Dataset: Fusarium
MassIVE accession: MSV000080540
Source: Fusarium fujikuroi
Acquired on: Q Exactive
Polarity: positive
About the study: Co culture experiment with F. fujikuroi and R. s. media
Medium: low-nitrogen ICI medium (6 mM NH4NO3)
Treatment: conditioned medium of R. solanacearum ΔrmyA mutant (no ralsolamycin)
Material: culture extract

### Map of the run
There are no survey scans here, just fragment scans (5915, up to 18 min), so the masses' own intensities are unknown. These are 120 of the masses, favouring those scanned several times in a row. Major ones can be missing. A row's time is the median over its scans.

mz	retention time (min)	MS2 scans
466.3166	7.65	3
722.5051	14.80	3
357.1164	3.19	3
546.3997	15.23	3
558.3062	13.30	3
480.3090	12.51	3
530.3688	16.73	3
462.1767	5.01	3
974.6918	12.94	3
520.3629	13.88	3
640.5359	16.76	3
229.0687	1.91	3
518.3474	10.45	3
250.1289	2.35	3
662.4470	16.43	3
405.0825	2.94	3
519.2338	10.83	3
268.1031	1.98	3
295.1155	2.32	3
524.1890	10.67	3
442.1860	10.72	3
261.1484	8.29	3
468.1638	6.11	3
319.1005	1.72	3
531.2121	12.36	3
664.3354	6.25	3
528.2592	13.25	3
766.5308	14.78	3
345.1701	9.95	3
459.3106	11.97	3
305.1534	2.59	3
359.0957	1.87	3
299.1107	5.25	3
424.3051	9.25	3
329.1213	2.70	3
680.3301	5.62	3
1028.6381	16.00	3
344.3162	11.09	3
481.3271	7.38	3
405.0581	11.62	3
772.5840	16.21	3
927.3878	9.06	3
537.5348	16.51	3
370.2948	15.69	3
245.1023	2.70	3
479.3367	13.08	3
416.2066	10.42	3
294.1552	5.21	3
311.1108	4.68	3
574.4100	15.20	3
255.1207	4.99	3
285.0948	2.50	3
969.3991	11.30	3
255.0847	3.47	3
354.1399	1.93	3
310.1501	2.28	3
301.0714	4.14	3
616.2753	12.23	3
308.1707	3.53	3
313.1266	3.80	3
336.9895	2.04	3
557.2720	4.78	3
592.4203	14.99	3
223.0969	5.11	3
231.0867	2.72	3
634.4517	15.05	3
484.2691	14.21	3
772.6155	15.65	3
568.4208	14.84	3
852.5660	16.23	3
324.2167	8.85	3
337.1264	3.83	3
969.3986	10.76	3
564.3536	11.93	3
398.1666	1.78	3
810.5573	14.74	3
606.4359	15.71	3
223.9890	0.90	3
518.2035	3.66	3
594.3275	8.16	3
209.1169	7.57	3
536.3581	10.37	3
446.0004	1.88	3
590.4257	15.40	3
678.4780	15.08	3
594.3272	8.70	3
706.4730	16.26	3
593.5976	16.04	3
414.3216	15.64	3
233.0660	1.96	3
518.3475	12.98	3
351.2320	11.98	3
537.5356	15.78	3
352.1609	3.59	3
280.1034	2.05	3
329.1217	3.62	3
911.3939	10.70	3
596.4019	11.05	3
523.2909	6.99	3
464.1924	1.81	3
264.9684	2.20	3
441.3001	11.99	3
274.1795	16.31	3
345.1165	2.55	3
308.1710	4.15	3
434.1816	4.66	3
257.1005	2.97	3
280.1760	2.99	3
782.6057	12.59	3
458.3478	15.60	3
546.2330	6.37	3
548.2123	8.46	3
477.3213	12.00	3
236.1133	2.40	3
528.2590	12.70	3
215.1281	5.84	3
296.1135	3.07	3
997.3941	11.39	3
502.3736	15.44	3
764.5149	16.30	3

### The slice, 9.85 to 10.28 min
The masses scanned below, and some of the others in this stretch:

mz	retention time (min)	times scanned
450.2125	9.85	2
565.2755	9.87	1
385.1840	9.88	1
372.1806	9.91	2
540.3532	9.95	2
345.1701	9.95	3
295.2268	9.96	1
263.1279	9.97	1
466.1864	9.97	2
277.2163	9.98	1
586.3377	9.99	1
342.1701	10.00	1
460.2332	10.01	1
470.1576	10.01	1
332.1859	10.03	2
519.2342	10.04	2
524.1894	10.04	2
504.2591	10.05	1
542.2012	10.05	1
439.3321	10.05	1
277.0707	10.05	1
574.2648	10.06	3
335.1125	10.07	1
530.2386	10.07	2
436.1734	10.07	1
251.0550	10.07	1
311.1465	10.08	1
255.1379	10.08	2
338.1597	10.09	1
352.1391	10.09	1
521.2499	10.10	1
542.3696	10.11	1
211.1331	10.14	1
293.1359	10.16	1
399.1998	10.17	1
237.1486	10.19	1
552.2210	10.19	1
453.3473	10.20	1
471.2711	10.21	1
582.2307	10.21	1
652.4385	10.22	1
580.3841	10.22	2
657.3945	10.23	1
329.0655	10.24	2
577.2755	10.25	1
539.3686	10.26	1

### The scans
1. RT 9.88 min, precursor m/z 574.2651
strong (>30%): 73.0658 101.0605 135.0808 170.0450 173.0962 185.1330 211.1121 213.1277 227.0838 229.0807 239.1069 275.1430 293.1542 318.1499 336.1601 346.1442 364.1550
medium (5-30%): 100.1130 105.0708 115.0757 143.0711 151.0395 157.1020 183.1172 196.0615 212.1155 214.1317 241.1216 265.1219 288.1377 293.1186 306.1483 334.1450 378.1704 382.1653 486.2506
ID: Ion C30H40NO10+, likely [M+H]+ of C30H39NO10; structure open.
Assigned peaks: 73.0658: C4H9O+ | 100.1130: C6H14N+ | 101.0605: C5H9O2+ | 105.0708: C8H9+ | 115.0757: C6H11O2+ | 135.0808: C9H11O+ | 143.0711: C7H11O3+ | 151.0395: C8H7O3+ | 157.1020: C12H13+ | 170.0450: C7H8NO4+ | 173.0962: C12H13O+ | 183.1172: C14H15+ | 185.1330: C14H17+ | 196.0615: C9H10NO4+ | 211.1121: C15H15O+ | 213.1277: C15H17O+ | 239.1069: C16H15O2+ | 275.1430: C20H19O+ | 288.1377: C17H20O4+• | 293.1186: C19H17O3+ | 293.1542: C20H21O2+ | 306.1483: C17H22O5+• | 318.1499: C21H20NO2+ | 334.1450: C21H20NO3+ | 336.1601: C21H22NO3+ | 364.1550: C22H22NO4+ | 378.1704: C23H24NO4+ (loss of C7H16O6) | 382.1653: C22H24NO5+ (loss of C8H16O5) | 486.2506: C27H36NO7+ (loss of C3H4O3)

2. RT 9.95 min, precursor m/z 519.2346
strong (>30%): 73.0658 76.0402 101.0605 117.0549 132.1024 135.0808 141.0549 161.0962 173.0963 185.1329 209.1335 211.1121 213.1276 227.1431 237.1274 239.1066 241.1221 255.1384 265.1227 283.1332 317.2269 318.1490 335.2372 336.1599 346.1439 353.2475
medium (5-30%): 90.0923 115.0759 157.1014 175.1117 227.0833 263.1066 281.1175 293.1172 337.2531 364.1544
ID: By mass alone: 157.1014 C12H13+, 141.0549 C7H9O3+, 135.0808 C9H11O+, 132.1024 C6H14NO2+, 117.0549 C5H9O3+, 115.0759 C6H11O2+, 101.0605 C5H9O2+, 90.0923 C4H12NO+, 76.0402 C2H6NO2+. No confident formula. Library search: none.

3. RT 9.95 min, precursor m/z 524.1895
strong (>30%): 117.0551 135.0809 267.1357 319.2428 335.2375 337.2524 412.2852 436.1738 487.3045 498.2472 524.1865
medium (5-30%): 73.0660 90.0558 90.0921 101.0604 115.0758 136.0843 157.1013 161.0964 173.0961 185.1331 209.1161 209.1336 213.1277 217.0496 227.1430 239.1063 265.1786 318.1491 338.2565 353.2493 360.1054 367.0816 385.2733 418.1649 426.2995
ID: By mass alone: 157.1013 C12H13+, 135.0809 C9H11O+, 117.0551 C5H9O3+, 115.0758 C6H11O2+, 101.0604 C5H9O2+, 90.0921 C4H12NO+, 90.0558 C3H8NO2+. No confident formula. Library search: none.

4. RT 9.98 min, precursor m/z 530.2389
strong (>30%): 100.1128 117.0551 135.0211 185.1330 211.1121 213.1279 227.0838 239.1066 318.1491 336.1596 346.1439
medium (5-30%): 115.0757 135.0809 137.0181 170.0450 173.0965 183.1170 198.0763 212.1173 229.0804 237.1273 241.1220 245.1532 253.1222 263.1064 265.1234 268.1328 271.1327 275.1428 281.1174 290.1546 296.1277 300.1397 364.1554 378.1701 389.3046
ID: By mass alone: 135.0809 C9H11O+, 117.0551 C5H9O3+, 115.0757 C6H11O2+, 100.1128 C6H14N+. No confident formula. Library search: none.

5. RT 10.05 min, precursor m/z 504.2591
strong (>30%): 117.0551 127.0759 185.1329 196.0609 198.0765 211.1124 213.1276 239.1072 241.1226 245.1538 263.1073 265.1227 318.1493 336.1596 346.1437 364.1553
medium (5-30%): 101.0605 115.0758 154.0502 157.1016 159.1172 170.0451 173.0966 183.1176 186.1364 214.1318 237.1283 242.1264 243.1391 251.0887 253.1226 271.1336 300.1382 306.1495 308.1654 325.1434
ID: Ion C27H38NO8+, likely [M+H]+ of C27H37NO8; structure open.
Assigned peaks: 101.0605: C5H9O2+ | 115.0758: C6H11O2+ | 117.0551: C5H9O3+ | 127.0759: C7H11O2+ | 154.0502: C7H8NO3+ | 157.1016: C12H13+ | 159.1172: C12H15+ | 170.0451: C7H8NO4+ | 173.0966: C12H13O+ | 183.1176: C14H15+ | 185.1329: C14H17+ | 196.0609: C9H10NO4+ | 198.0765: C9H12NO4+ | 211.1124: C15H15O+ | 213.1276: C15H17O+ | 237.1283: C17H17O+ | 239.1072: C16H15O2+ | 241.1226: C16H17O2+ | 243.1391: C16H19O2+ | 245.1538: C16H21O2+ | 253.1226: C17H17O2+ | 263.1073: C18H15O2+ | 265.1227: C18H17O2+ | 271.1336: C17H19O3+ | 308.1654: C20H22NO2+ (loss of C7H16O6) | 325.1434: C20H21O4+ (loss of C7H17NO4) | 346.1437: C19H22O6+•

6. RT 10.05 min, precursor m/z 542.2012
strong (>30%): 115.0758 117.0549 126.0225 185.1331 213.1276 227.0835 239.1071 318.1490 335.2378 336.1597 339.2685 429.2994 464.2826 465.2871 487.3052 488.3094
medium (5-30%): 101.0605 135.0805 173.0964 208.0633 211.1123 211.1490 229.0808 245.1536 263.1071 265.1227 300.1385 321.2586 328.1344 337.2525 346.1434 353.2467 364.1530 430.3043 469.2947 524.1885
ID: By mass alone: 117.0549 C5H9O3+, 115.0758 C6H11O2+, 101.0605 C5H9O2+. No confident formula. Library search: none.

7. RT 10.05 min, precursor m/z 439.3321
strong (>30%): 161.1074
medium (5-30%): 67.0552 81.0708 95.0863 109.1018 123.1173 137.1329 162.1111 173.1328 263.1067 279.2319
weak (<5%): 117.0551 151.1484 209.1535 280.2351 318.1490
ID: Ion formula probably C28H43N2O2+.
Assigned peaks: 67.0552: C5H7+ | 81.0708: C6H9+ | 95.0863: C7H11+ | 109.1018: C8H13+ | 123.1173: C9H15+ | 137.1329: C10H17+ | 161.1074: C10H13N2+ | 173.1328: C13H17+ | 209.1535: C13H21O2+ | 279.2319: C18H31O2+ (loss of C10H12N2)

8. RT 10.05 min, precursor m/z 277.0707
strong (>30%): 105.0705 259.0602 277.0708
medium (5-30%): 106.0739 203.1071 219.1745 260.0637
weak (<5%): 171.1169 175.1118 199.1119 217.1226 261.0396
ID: Ion C14H13O6+, likely [M+H]+ of C14H12O6; structure open.
Assigned peaks: 105.0705: C8H9+ (loss of C6H4O6) | 259.0602: C14H11O5+ (loss of H2O) | 277.0708: precursor

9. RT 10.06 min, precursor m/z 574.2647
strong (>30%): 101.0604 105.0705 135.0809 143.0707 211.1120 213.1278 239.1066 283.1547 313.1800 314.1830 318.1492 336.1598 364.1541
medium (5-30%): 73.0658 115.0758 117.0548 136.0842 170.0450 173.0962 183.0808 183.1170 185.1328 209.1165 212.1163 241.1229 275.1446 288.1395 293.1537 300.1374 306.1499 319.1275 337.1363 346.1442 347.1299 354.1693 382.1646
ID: Ion C30H40NO10+, likely [M+H]+ of C30H39NO10; structure open.
Assigned peaks: 73.0658: C4H9O+ | 101.0604: C5H9O2+ | 105.0705: C8H9+ | 115.0758: C6H11O2+ | 117.0548: C5H9O3+ | 135.0809: C9H11O+ | 143.0707: C7H11O3+ | 170.0450: C7H8NO4+ | 173.0962: C12H13O+ | 183.0808: C13H11O+ | 183.1170: C14H15+ | 185.1328: C14H17+ | 211.1120: C15H15O+ | 213.1278: C15H17O+ | 239.1066: C16H15O2+ | 241.1229: C16H17O2+ | 275.1446: C20H19O+ | 283.1547: C15H23O5+ | 288.1395: C20H18NO+ | 293.1537: C20H21O2+ | 300.1374: C18H20O4+• | 306.1499: C20H20NO2+ | 313.1800: C20H25O3+ | 314.1830: C12H28NO8+ | 318.1492: C21H20NO2+ | 319.1275: C13H21NO8+• | 336.1598: C21H22NO3+ | 354.1693: C18H26O7+• | 364.1541: C22H22NO4+ | 382.1646: C22H24NO5+ (loss of C8H16O5)

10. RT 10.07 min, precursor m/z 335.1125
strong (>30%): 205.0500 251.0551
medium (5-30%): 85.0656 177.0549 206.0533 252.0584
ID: Level 4: C17H18O7 | [M+H]+.
Assigned peaks: 85.0656: C5H9O+ | 177.0549: C10H9O3+ (loss of C7H10O4) | 205.0500: C11H9O4+ (loss of C6H10O3) | 251.0551: C12H11O6+ (loss of C5H8O)

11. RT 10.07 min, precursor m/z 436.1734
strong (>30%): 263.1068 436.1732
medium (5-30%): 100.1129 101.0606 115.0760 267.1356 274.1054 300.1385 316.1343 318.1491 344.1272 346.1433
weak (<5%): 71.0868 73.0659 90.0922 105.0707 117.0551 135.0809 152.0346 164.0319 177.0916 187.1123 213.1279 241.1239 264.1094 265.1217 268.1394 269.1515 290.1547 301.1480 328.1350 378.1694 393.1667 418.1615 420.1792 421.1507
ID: Ion C23H27NNaO6+, likely [M+Na]+ of C23H27NO6; structure open.
Assigned peaks: 73.0659: C4H9O+ | 90.0922: C4H12NO+ | 100.1129: C6H14N+ | 101.0606: C5H9O2+ | 105.0707: C8H9+ | 115.0760: C6H11O2+ | 117.0551: C5H9O3+ | 135.0809: C9H11O+ | 152.0346: C7H6NO3+ | 164.0319: C6H7NNaO3+ | 177.0916: C11H13O2+ | 187.1123: C13H15O+ | 213.1279: C15H17O+ | 241.1239: C16H17O2+ (loss of C7H10NNaO4) | 263.1068: C18H15O2+ (loss of C5H12NNaO4) | 265.1217: C16H18NaO2+ (loss of C7H9NO4) | 267.1356: C16H20NaO2+ (loss of C7H7NO4) | 269.1515: C16H22NaO2+ (loss of C7H5NO4) | 274.1054: C13H17NNaO4+ (loss of C10H10O2) | 290.1547: C20H20NO+ (loss of C3H7NaO5) | 300.1385: C21H18NO+ | 316.1343: C21H18NO2+ | 318.1491: C21H20NO2+ | 328.1350: C22H18NO2+ | 344.1272: C20H19NNaO3+ (loss of C3H8O3) | 346.1433: C20H21NNaO3+ (loss of C3H6O3) | 378.1694: C21H25NNaO4+ (loss of C2H2O2) | 436.1732: precursor

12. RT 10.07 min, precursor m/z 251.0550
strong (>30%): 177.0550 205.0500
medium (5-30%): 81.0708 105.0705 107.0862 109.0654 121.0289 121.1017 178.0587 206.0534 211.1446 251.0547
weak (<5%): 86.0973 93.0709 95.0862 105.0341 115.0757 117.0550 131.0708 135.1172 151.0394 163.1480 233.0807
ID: Composition C12H11O6+; not identified further.
Assigned peaks: 105.0705: C8H9+ (loss of C4H2O6) | 121.0289: C7H5O2+ (loss of C5H6O4) | 177.0550: C10H9O3+ (loss of C2H2O3) | 205.0500: C11H9O4+ (loss of CH2O2) | 251.0547: precursor

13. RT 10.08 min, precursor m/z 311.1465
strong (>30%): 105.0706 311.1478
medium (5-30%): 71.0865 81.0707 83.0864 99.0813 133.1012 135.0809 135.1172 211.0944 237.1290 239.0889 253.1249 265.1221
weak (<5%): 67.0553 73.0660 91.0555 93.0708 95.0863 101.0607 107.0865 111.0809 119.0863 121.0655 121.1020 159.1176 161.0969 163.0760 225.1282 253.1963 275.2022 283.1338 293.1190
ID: Ion formula probably C14H24NaO6+. This ion alone may not settle the call.
Assigned peaks: 71.0865: C5H11+ | 81.0707: C6H9+ | 83.0864: C6H11+ | 95.0863: C7H11+ | 99.0813: C6H11O+ | 105.0706: C8H9+ | 111.0809: C7H11O+ | 121.1020: C9H13+ (loss of C5H11NaO6) | 133.1012: C10H13+ | 135.0809: C9H11O+ | 135.1172: C10H15+ (loss of C4H9NaO6) | 211.0944: C9H16NaO4+ (loss of C5H8O2) | 239.0889: C10H16NaO5+ (loss of C4H8O) | 311.1478: precursor

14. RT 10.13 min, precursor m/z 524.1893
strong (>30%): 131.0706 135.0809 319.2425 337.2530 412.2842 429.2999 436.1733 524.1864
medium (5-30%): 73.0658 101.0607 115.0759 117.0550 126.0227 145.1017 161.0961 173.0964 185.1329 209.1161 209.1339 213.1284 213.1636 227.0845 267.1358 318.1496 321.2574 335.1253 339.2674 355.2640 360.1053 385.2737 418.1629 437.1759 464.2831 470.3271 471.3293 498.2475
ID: By mass alone: 145.1017 C11H13+, 135.0809 C9H11O+, 131.0706 C6H11O3+, 117.0550 C5H9O3+, 115.0759 C6H11O2+, 101.0607 C5H9O2+, 73.0658 C4H9O+. No confident formula. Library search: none.

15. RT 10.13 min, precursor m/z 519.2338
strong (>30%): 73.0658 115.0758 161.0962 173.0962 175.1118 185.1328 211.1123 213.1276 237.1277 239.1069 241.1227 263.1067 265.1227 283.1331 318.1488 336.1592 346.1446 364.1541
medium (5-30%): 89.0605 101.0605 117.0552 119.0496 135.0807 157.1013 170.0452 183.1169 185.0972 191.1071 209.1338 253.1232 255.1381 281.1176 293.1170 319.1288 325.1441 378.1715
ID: Ion formula probably C26H35N2O9+. This ion alone may not settle the call.
Assigned peaks: 73.0658: C4H9O+ | 89.0605: C4H9O2+ | 101.0605: C5H9O2+ | 115.0758: C6H11O2+ | 117.0552: C5H9O3+ | 119.0496: C8H7O+ | 135.0807: C9H11O+ | 157.1013: C12H13+ | 161.0962: C11H13O+ | 170.0452: C7H8NO4+ | 173.0962: C12H13O+ | 175.1118: C12H15O+ | 183.1169: C14H15+ | 185.0972: C13H13O+ | 185.1328: C14H17+ | 191.1071: C12H15O2+ | 209.1338: C16H17+ | 211.1123: C15H15O+ | 213.1276: C15H17O+ | 237.1277: C17H17O+ | 239.1069: C16H15O2+ | 241.1227: C16H17O2+ | 253.1232: C17H17O2+ | 255.1381: C17H19O2+ | 263.1067: C18H15O2+ | 265.1227: C18H17O2+ | 281.1176: C18H17O3+ | 283.1331: C18H19O3+ | 319.1288: C16H19N2O5+ | 325.1441: C20H21O4+ (loss of C6H14N2O5) | 336.1592: C21H22NO3+ (loss of C5H13NO6) | 364.1541: C19H24O7+• | 378.1715: C23H24NO4+

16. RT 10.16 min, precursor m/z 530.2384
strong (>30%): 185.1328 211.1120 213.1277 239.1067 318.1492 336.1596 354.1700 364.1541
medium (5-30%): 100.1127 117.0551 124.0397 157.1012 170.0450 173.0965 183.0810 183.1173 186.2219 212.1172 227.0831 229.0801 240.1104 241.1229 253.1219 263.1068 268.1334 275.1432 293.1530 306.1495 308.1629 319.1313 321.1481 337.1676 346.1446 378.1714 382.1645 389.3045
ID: By mass alone: 157.1012 C12H13+, 124.0397 C6H6NO2+, 117.0551 C5H9O3+, 100.1127 C6H14N+. No confident formula. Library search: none.

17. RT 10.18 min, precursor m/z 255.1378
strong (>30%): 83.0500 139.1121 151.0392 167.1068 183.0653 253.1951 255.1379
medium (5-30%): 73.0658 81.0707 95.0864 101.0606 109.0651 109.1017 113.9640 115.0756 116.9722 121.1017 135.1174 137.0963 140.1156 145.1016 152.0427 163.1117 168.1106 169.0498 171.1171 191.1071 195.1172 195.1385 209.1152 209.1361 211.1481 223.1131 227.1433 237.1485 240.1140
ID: Ion formula probably C17H19O2+.
Assigned peaks: 73.0658: C4H9O+ (loss of C13H10O) | 81.0707: C6H9+ (loss of C11H10O2) | 83.0500: C5H7O+ (loss of C12H12O) | 95.0864: C7H11+ (loss of C10H8O2) | 101.0606: C5H9O2+ (loss of C12H10) | 109.0651: C7H9O+ (loss of C10H10O) | 109.1017: C8H13+ (loss of C9H6O2) | 115.0756: C6H11O2+ (loss of C11H8) | 121.1017: C9H13+ (loss of C8H6O2) | 135.1174: C10H15+ (loss of C7H4O2) | 137.0963: C9H13O+ (loss of C8H6O) | 139.1121: C9H15O+ (loss of C8H4O) | 145.1016: C11H13+ (loss of C6H6O2) | 163.1117: C11H15O+ (loss of C6H4O) | 167.1068: C10H15O2+ (loss of C7H4) | 171.1171: C13H15+ (loss of C4H4O2) | 191.1071: C12H15O2+ (loss of C5H4) | 195.1172: C15H15+ (loss of C2H4O2) | 211.1481: C16H19+ (loss of CO2) | 223.1131: C16H15O+ (loss of CH4O) | 227.1433: C16H19O+ (loss of CO) | 255.1379: precursor

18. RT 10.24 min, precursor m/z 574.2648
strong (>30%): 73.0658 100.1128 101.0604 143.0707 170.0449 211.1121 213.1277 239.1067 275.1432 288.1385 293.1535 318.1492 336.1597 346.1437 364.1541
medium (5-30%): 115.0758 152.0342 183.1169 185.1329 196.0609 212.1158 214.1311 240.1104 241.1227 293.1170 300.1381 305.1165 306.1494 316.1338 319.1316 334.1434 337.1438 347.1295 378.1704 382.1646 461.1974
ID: Ion C30H40NO10+, likely [M+H]+ of C30H39NO10; structure open.
Assigned peaks: 73.0658: C4H9O+ | 100.1128: C6H14N+ | 101.0604: C5H9O2+ | 115.0758: C6H11O2+ | 143.0707: C7H11O3+ | 152.0342: C7H6NO3+ | 170.0449: C7H8NO4+ | 183.1169: C14H15+ | 185.1329: C14H17+ | 196.0609: C9H10NO4+ | 211.1121: C15H15O+ | 213.1277: C15H17O+ | 239.1067: C16H15O2+ | 241.1227: C16H17O2+ | 275.1432: C20H19O+ | 288.1385: C20H18NO+ | 293.1170: C19H17O3+ | 293.1535: C20H21O2+ | 300.1381: C21H18NO+ | 306.1494: C20H20NO2+ | 318.1492: C21H20NO2+ | 334.1434: C18H22O6+• | 336.1597: C21H22NO3+ | 337.1438: C21H21O4+ | 346.1437: C19H22O6+• | 364.1541: C22H22NO4+ | 378.1704: C23H24NO4+ (loss of C7H16O6) | 382.1646: C22H24NO5+ (loss of C8H16O5) | 461.1974: C28H29O6+

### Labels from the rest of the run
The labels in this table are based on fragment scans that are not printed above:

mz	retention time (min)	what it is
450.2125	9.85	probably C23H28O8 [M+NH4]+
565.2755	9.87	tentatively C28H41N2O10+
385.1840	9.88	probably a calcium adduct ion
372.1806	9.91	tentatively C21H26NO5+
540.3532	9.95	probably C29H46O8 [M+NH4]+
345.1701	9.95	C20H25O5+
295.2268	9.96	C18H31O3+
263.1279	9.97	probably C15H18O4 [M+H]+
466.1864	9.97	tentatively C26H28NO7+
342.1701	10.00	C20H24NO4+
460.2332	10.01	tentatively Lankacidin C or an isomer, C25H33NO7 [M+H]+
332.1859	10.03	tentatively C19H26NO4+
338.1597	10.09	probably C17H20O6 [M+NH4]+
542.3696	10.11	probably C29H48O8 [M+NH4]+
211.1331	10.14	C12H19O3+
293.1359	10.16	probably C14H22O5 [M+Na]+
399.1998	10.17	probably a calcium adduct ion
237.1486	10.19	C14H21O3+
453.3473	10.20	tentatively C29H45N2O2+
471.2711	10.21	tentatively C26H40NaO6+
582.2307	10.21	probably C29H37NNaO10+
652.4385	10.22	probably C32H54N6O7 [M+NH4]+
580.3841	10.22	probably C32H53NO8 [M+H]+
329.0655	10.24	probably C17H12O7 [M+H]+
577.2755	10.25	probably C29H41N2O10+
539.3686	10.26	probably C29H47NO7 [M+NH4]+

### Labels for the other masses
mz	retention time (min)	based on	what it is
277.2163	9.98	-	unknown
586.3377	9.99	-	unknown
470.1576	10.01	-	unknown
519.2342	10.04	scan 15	tentatively C26H35N2O9+
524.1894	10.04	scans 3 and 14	unknown
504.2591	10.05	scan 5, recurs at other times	probably C27H37NO8 [M+H]+ (perhaps background, or a peak's tail)
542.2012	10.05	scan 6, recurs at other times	unknown (perhaps background, or a peak's tail)
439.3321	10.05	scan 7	tentatively C28H43N2O2+
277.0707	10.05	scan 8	probably C14H12O6 [M+H]+
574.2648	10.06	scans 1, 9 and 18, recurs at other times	probably C30H39NO10 [M+H]+ (perhaps background, or a peak's tail)
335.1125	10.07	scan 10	probably C17H18O7 [M+H]+
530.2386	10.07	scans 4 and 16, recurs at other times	unknown (perhaps background, or a peak's tail)
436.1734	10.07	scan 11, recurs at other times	probably C23H27NO6 [M+Na]+ (perhaps background, or a peak's tail)
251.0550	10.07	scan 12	C12H11O6+
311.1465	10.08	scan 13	tentatively C14H24NaO6+
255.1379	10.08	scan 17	tentatively C17H19O2+
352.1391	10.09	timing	probably [M+NH4]+ of the molecule that gives 335.1125 (C17H18O7)
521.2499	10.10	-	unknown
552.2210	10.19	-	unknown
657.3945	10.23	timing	probably [M+Na]+ of the molecule that gives 652.4385 (C32H54N6O7)

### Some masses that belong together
- At 10.07 min, 2 masses probably come from one molecule, C17H18O7: 335.1125 [M+H]+ and 352.1391 [M+NH4]+.
- At 10.22 min, 2 masses probably come from one molecule, C32H54N6O7: 652.4385 [M+NH4]+ and 657.3945 [M+Na]+.